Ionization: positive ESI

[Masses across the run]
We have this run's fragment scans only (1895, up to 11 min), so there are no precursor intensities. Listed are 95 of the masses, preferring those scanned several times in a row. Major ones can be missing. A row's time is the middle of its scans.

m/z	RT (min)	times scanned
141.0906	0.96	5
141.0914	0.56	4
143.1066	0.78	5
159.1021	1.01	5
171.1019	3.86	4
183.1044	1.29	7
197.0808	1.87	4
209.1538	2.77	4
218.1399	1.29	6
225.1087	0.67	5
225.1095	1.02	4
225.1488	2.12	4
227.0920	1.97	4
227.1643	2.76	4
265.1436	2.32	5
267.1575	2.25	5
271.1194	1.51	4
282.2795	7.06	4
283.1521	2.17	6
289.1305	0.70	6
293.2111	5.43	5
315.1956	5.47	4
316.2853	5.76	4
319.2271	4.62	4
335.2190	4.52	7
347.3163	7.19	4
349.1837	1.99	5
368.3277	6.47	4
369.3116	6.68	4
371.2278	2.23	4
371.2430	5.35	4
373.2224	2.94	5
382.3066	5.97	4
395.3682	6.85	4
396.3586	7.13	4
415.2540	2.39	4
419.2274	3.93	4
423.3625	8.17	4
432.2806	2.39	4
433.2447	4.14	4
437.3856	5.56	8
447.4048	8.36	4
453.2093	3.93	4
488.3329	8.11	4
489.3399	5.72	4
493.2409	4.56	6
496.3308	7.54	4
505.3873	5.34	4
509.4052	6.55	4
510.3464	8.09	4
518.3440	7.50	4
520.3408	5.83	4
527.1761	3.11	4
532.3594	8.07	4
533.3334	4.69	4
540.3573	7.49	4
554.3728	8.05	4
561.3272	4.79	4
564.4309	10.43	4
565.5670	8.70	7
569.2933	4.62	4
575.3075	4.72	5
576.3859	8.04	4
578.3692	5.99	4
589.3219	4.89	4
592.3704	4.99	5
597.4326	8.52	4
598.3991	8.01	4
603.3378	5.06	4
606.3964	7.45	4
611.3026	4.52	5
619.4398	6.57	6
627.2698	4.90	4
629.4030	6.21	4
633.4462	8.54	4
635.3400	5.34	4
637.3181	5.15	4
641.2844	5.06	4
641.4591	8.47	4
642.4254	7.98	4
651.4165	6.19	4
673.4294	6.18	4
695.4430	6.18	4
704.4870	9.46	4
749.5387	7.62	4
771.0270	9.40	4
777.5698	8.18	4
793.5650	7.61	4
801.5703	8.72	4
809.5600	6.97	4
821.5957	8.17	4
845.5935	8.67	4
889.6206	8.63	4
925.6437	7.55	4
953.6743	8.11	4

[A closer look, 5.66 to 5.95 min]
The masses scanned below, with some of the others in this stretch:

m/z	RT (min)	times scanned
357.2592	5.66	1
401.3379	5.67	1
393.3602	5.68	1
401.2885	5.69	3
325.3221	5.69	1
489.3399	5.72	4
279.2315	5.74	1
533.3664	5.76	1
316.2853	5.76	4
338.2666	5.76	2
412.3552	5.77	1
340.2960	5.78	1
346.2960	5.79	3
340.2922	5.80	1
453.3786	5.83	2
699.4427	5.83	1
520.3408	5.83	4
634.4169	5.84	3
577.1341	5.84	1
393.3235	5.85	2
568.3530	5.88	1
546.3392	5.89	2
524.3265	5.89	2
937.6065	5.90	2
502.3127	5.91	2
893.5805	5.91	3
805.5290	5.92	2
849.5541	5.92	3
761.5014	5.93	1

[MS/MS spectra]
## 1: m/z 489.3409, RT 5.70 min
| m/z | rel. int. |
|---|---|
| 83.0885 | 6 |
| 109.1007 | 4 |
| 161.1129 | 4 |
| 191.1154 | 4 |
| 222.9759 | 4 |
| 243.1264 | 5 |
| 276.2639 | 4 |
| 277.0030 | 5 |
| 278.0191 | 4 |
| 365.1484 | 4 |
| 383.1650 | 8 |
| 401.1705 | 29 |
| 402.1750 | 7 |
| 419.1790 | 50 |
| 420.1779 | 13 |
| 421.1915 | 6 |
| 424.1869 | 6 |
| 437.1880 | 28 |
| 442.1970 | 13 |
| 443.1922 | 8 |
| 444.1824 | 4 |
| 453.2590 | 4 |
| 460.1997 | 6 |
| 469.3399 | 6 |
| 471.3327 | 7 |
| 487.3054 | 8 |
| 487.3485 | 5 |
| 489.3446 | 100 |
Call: Low-mass fragments fit 109.1007 C8H13+.

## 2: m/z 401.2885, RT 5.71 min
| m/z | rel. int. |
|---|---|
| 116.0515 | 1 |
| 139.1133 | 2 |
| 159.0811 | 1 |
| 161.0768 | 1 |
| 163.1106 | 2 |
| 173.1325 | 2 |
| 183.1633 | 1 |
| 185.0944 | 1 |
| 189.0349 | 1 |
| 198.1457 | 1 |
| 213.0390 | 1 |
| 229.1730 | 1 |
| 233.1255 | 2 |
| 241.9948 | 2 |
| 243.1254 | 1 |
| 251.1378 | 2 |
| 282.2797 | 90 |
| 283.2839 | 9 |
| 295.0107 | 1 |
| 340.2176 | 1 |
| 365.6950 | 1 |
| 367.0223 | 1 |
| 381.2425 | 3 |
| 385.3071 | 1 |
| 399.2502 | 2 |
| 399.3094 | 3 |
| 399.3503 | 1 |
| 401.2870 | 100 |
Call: Tentative composition C20H42NaO6+. Another ion of the same compound would help confirm this.

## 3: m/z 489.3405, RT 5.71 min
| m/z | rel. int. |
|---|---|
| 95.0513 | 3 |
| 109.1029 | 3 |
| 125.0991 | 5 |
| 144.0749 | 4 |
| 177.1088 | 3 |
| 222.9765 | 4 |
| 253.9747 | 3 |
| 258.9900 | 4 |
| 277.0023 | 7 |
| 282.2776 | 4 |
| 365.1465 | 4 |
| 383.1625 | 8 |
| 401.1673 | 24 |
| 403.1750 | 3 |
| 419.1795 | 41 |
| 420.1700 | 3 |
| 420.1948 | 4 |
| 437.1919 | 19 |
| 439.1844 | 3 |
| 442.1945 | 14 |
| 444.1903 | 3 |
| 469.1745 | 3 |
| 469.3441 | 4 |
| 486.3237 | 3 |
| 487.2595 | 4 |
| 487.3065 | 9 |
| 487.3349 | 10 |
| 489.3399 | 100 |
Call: Tentative composition C24H50NaO8+. Another ion of the same compound would help confirm this. Much of the strong signal is not assigned to this ion.

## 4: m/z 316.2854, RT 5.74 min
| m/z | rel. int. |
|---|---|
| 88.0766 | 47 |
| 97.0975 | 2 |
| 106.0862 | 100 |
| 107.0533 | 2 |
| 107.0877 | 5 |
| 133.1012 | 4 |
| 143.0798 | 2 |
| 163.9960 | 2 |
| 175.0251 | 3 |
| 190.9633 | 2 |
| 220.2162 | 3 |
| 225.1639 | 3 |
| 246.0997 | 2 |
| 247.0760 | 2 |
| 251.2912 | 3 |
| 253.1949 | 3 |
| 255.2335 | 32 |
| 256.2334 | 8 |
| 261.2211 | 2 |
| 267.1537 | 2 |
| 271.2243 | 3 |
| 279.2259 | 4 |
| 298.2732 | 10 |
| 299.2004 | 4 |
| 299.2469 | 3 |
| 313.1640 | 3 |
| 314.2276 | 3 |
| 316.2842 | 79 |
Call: Ion C18H38NO3+, likely [M+H]+ of C18H37NO3; structure open. This scan alone may not settle the call. Estimated probability 0.87.
Ranked candidates for C18H37NO3 [M+H]+: N,N-bis(2-hydroxyethyl)tetradecanamide, CCCCCCCCCCCCCC(=O)N(CCO)CCO, p=0.39; something else, p=0.61
Peak assignments: 88.0766 C4H10NO+; 106.0862 C4H12NO2+; 298.2732 C18H36NO2+ (loss of H2O); 316.2842 precursor

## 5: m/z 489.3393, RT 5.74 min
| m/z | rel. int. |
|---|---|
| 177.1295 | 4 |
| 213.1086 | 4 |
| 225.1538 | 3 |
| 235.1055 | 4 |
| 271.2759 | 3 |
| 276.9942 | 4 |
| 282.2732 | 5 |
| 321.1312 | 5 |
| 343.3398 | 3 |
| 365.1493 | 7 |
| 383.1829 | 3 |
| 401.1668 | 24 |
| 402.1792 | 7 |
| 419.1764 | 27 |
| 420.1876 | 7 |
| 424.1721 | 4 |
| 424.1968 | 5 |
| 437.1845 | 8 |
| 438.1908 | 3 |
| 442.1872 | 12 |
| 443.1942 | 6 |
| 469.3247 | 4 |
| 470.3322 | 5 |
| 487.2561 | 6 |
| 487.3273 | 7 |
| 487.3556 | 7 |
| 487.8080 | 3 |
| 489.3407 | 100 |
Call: The ion is C24H50NaO8+. Another ion of the same compound would help confirm this.

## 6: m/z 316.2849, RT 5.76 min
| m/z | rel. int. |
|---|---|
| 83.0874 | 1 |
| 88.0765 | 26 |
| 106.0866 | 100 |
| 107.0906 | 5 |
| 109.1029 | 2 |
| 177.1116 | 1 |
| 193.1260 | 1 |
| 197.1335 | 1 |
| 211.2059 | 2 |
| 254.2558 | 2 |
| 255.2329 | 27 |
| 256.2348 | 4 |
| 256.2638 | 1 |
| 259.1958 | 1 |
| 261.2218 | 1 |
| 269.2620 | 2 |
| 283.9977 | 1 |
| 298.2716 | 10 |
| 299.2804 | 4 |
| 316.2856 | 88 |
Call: Tentatively N,N-bis(2-hydroxyethyl)tetradecanamide, CCCCCCCCCCCCCC(=O)N(CCO)CCO or a related isomer (C18H37NO3, [M+H]+). This scan alone may not settle the call. Estimated probability 0.62.
Peak assignments: 88.0765 C4H10NO+; 106.0866 C4H12NO2+; 255.2329 C16H31O2+ (loss of C2H7NO); 316.2856 precursor

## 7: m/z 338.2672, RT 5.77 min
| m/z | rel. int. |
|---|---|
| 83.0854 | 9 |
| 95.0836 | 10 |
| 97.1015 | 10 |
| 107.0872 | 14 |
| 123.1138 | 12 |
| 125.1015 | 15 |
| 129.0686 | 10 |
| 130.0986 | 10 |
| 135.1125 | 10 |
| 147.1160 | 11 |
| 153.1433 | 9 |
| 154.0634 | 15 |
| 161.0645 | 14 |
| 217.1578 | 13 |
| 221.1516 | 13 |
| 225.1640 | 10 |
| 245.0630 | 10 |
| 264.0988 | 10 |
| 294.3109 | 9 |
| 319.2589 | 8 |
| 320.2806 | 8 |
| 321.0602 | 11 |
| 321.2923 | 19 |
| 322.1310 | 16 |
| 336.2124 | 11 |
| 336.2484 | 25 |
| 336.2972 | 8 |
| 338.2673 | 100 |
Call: Comes out with scan 6, and the two masses fit one molecule, C18H37NO3, as [M+H]+ there and [M+Na]+ here. Going by this scan only: Tentative composition C20H36NO3+. This scan alone may not settle the call.

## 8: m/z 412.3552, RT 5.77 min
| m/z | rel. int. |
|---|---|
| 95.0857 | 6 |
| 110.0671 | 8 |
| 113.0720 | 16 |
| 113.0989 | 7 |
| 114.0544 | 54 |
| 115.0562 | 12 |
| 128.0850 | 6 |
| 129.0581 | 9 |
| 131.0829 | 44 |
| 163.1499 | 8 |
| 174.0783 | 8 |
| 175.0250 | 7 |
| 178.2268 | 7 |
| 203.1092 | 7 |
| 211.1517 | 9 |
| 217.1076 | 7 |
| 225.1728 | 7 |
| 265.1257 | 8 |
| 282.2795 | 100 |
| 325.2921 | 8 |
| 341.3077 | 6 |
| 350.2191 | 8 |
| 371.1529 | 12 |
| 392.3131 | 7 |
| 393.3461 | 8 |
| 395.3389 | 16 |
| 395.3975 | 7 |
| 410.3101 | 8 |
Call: Low-mass fragments fit 114.0544 C5H8NO2+, 95.0857 C7H11+.

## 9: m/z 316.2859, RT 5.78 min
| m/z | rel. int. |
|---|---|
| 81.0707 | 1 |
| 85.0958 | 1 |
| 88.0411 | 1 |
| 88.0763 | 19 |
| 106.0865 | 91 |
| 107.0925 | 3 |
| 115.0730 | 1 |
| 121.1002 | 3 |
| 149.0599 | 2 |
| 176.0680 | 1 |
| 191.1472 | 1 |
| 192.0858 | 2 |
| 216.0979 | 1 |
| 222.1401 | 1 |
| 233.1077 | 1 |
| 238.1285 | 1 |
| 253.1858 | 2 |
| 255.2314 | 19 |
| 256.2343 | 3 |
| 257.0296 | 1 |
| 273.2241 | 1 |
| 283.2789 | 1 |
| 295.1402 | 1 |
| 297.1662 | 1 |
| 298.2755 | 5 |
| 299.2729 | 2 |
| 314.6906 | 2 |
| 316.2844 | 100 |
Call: Ion C18H38NO3+, likely [M+H]+ of C18H37NO3; structure open. This scan alone may not settle the call. Estimated probability 0.85.
Ranked candidates for C18H37NO3 [M+H]+: N,N-bis(2-hydroxyethyl)tetradecanamide, CCCCCCCCCCCCCC(=O)N(CCO)CCO, p=0.38; something else, p=0.62
Peak assignments: 88.0763 C4H10NO+; 106.0865 C4H12NO2+; 255.2314 C16H31O2+ (loss of C2H7NO); 316.2844 precursor

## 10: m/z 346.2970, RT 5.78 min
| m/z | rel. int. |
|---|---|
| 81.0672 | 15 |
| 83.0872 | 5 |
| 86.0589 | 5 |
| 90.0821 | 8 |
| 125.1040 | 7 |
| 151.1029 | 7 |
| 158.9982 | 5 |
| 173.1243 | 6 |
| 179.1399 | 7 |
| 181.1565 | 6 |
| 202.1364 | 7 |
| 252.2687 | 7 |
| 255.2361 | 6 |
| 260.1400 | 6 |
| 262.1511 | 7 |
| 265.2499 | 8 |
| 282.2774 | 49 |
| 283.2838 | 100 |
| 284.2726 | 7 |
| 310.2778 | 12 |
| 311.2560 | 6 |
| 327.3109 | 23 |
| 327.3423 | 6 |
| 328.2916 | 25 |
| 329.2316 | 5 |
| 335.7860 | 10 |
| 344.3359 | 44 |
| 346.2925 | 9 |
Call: The ion is C19H40NO4+. This scan alone may not settle the call.

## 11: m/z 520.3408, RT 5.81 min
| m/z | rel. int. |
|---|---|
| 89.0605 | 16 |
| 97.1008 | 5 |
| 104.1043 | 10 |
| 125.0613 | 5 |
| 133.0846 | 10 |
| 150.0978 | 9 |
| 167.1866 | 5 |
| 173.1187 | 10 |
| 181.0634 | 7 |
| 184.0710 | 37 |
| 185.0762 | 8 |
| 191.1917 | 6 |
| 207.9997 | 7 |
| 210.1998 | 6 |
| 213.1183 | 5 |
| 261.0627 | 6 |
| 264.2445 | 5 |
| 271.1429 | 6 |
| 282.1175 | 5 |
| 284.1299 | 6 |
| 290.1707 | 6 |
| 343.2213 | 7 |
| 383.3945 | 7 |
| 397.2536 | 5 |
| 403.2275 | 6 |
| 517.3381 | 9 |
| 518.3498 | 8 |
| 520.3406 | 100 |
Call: The ion is C26H51NO7P+. This scan alone may not settle the call.

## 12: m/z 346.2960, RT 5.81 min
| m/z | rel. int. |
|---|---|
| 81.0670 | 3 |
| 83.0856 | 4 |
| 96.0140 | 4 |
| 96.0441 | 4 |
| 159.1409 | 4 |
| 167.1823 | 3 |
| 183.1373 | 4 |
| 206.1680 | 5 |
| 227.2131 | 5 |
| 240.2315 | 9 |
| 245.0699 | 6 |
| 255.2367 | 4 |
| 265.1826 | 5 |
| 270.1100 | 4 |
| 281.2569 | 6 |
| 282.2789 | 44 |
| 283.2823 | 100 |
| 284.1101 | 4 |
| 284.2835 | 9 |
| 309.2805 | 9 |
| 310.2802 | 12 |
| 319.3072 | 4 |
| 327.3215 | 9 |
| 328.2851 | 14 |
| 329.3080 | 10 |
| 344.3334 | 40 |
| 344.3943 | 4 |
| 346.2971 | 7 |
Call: The ion is C19H40NO4+. This scan alone may not settle the call.

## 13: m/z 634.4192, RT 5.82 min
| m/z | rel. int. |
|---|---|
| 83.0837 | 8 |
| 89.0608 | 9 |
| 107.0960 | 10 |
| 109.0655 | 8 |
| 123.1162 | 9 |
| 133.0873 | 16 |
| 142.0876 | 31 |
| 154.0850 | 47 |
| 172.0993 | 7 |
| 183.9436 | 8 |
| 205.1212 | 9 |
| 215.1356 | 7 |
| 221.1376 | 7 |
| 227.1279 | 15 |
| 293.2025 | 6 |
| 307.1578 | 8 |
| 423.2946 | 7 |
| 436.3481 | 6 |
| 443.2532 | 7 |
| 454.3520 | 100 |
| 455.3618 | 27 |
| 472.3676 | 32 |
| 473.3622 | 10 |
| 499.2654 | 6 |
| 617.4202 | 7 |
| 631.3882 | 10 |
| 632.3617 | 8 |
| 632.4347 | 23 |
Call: Mass differences fit C6H10O5 to 472.3676. Low-mass fragments fit 123.1162 C9H15+.

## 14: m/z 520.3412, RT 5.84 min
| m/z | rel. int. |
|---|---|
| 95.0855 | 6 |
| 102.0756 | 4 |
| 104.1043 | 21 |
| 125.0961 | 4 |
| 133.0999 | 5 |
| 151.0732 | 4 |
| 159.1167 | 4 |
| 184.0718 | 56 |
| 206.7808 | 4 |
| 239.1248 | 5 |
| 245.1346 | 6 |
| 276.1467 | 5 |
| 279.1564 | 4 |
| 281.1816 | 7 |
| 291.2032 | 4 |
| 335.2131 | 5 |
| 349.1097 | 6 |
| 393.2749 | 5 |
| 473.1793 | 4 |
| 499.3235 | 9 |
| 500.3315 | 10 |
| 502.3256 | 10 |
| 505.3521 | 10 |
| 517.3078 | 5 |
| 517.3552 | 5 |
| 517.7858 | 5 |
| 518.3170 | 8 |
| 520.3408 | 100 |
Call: The ion is C26H51NO7P+.

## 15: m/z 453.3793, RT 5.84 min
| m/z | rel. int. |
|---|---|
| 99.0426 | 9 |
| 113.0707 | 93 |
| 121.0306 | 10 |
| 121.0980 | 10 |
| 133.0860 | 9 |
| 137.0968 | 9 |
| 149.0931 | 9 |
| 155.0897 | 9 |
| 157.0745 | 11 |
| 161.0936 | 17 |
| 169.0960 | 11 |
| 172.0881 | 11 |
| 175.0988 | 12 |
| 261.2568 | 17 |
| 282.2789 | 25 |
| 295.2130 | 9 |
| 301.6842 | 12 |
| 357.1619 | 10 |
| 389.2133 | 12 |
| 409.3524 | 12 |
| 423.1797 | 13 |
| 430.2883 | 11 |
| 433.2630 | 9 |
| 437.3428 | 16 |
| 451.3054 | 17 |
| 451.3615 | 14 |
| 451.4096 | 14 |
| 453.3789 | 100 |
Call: Low-mass fragments fit 113.0707 C5H9N2O+.

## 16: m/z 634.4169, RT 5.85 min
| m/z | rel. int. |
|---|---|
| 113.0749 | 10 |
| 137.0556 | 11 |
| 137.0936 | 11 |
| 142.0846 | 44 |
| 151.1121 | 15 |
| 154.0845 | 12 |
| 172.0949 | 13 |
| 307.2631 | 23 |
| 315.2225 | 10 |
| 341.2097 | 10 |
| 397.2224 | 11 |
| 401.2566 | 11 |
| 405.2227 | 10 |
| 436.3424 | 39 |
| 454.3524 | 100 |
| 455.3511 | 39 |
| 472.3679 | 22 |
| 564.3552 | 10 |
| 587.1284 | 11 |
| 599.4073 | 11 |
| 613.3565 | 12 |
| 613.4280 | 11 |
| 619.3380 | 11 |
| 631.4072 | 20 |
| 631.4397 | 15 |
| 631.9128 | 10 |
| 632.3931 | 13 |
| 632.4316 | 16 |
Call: Mass differences fit C6H12O6 to 454.3524. Low-mass fragments fit 151.1121 C10H15O+.

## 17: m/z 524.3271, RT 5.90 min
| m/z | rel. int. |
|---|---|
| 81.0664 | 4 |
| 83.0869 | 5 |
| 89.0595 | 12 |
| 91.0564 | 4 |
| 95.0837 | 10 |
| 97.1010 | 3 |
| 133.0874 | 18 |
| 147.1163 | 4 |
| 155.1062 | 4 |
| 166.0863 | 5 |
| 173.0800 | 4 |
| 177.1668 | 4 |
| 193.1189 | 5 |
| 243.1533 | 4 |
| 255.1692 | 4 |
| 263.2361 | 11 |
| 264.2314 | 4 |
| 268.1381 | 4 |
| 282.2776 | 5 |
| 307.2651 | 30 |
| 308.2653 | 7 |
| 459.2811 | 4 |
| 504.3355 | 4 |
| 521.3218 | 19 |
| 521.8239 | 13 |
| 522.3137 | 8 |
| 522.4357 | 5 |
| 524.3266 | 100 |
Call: Low-mass fragments fit 147.1163 C11H15+, 97.1010 C7H13+, 89.0595 C4H9O2+. Commonly read as 89.0595 (polyethylene glycol unit), though other structures fit.

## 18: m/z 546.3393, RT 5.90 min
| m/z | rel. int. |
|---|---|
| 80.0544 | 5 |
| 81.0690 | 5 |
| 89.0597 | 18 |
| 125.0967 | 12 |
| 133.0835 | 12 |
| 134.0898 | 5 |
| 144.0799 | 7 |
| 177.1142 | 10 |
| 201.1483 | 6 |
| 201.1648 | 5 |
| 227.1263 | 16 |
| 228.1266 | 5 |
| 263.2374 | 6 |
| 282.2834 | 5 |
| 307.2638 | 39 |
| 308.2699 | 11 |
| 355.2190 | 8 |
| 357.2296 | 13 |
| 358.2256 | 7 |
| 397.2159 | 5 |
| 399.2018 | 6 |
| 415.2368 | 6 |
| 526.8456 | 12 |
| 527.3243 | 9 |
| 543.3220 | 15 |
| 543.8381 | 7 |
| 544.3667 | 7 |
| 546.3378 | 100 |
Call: Low-mass fragments fit 125.0967 C8H13O+, 89.0597 C4H9O2+. Commonly read as 89.0597 (polyethylene glycol unit), though other structures fit.

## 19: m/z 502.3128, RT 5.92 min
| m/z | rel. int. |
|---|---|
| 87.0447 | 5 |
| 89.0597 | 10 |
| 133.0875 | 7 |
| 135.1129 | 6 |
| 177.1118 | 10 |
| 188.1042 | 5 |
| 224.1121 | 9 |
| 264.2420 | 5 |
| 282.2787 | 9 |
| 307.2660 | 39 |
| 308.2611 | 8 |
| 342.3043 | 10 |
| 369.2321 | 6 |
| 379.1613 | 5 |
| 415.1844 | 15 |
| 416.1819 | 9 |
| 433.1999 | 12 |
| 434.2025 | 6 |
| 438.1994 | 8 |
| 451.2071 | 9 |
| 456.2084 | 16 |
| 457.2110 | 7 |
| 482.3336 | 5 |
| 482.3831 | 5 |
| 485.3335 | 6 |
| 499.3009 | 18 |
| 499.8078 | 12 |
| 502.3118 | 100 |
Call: Tentative composition C27H45NNaO6+. This scan alone may not settle the call.

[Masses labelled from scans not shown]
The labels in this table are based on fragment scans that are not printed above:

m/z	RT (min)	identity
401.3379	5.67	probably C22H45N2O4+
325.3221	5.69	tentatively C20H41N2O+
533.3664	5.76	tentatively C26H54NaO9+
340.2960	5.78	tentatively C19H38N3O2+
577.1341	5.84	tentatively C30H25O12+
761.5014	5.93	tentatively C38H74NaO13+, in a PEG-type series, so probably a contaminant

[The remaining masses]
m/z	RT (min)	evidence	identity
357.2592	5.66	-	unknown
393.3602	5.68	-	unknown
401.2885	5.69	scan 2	tentatively C20H42NaO6+
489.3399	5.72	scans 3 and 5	tentatively C24H50NaO8+ (the spectrum may be mixed)
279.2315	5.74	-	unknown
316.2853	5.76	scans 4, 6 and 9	tentatively N,N-bis(2-hydroxyethyl)tetradecanamide or an isomer, C18H37NO3 [M+H]+, usually a lab contaminant
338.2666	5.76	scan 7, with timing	tentatively C20H36NO3+, though it may just be [M+Na]+ of the molecule that gives 316.2853 (tentatively N,N-bis(2-hydroxyethyl)tetradecanamide or an isomer), usually a lab contaminant
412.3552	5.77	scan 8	unknown
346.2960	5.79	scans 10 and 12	probably C19H40NO4+
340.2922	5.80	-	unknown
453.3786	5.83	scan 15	unknown
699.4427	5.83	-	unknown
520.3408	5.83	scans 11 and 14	probably C26H51NO7P+
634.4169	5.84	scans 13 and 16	unknown
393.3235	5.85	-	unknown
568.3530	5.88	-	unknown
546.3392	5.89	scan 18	unknown
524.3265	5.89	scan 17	unknown
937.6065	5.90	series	probably an ethoxylated polymer, one of a series with steps of C2H4O
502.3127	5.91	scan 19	tentatively C27H45NNaO6+
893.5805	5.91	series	probably an ethoxylated polymer, one of a series with steps of C2H4O
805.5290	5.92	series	probably an ethoxylated polymer, one of a series with steps of C2H4O
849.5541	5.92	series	probably an ethoxylated polymer, one of a series with steps of C2H4O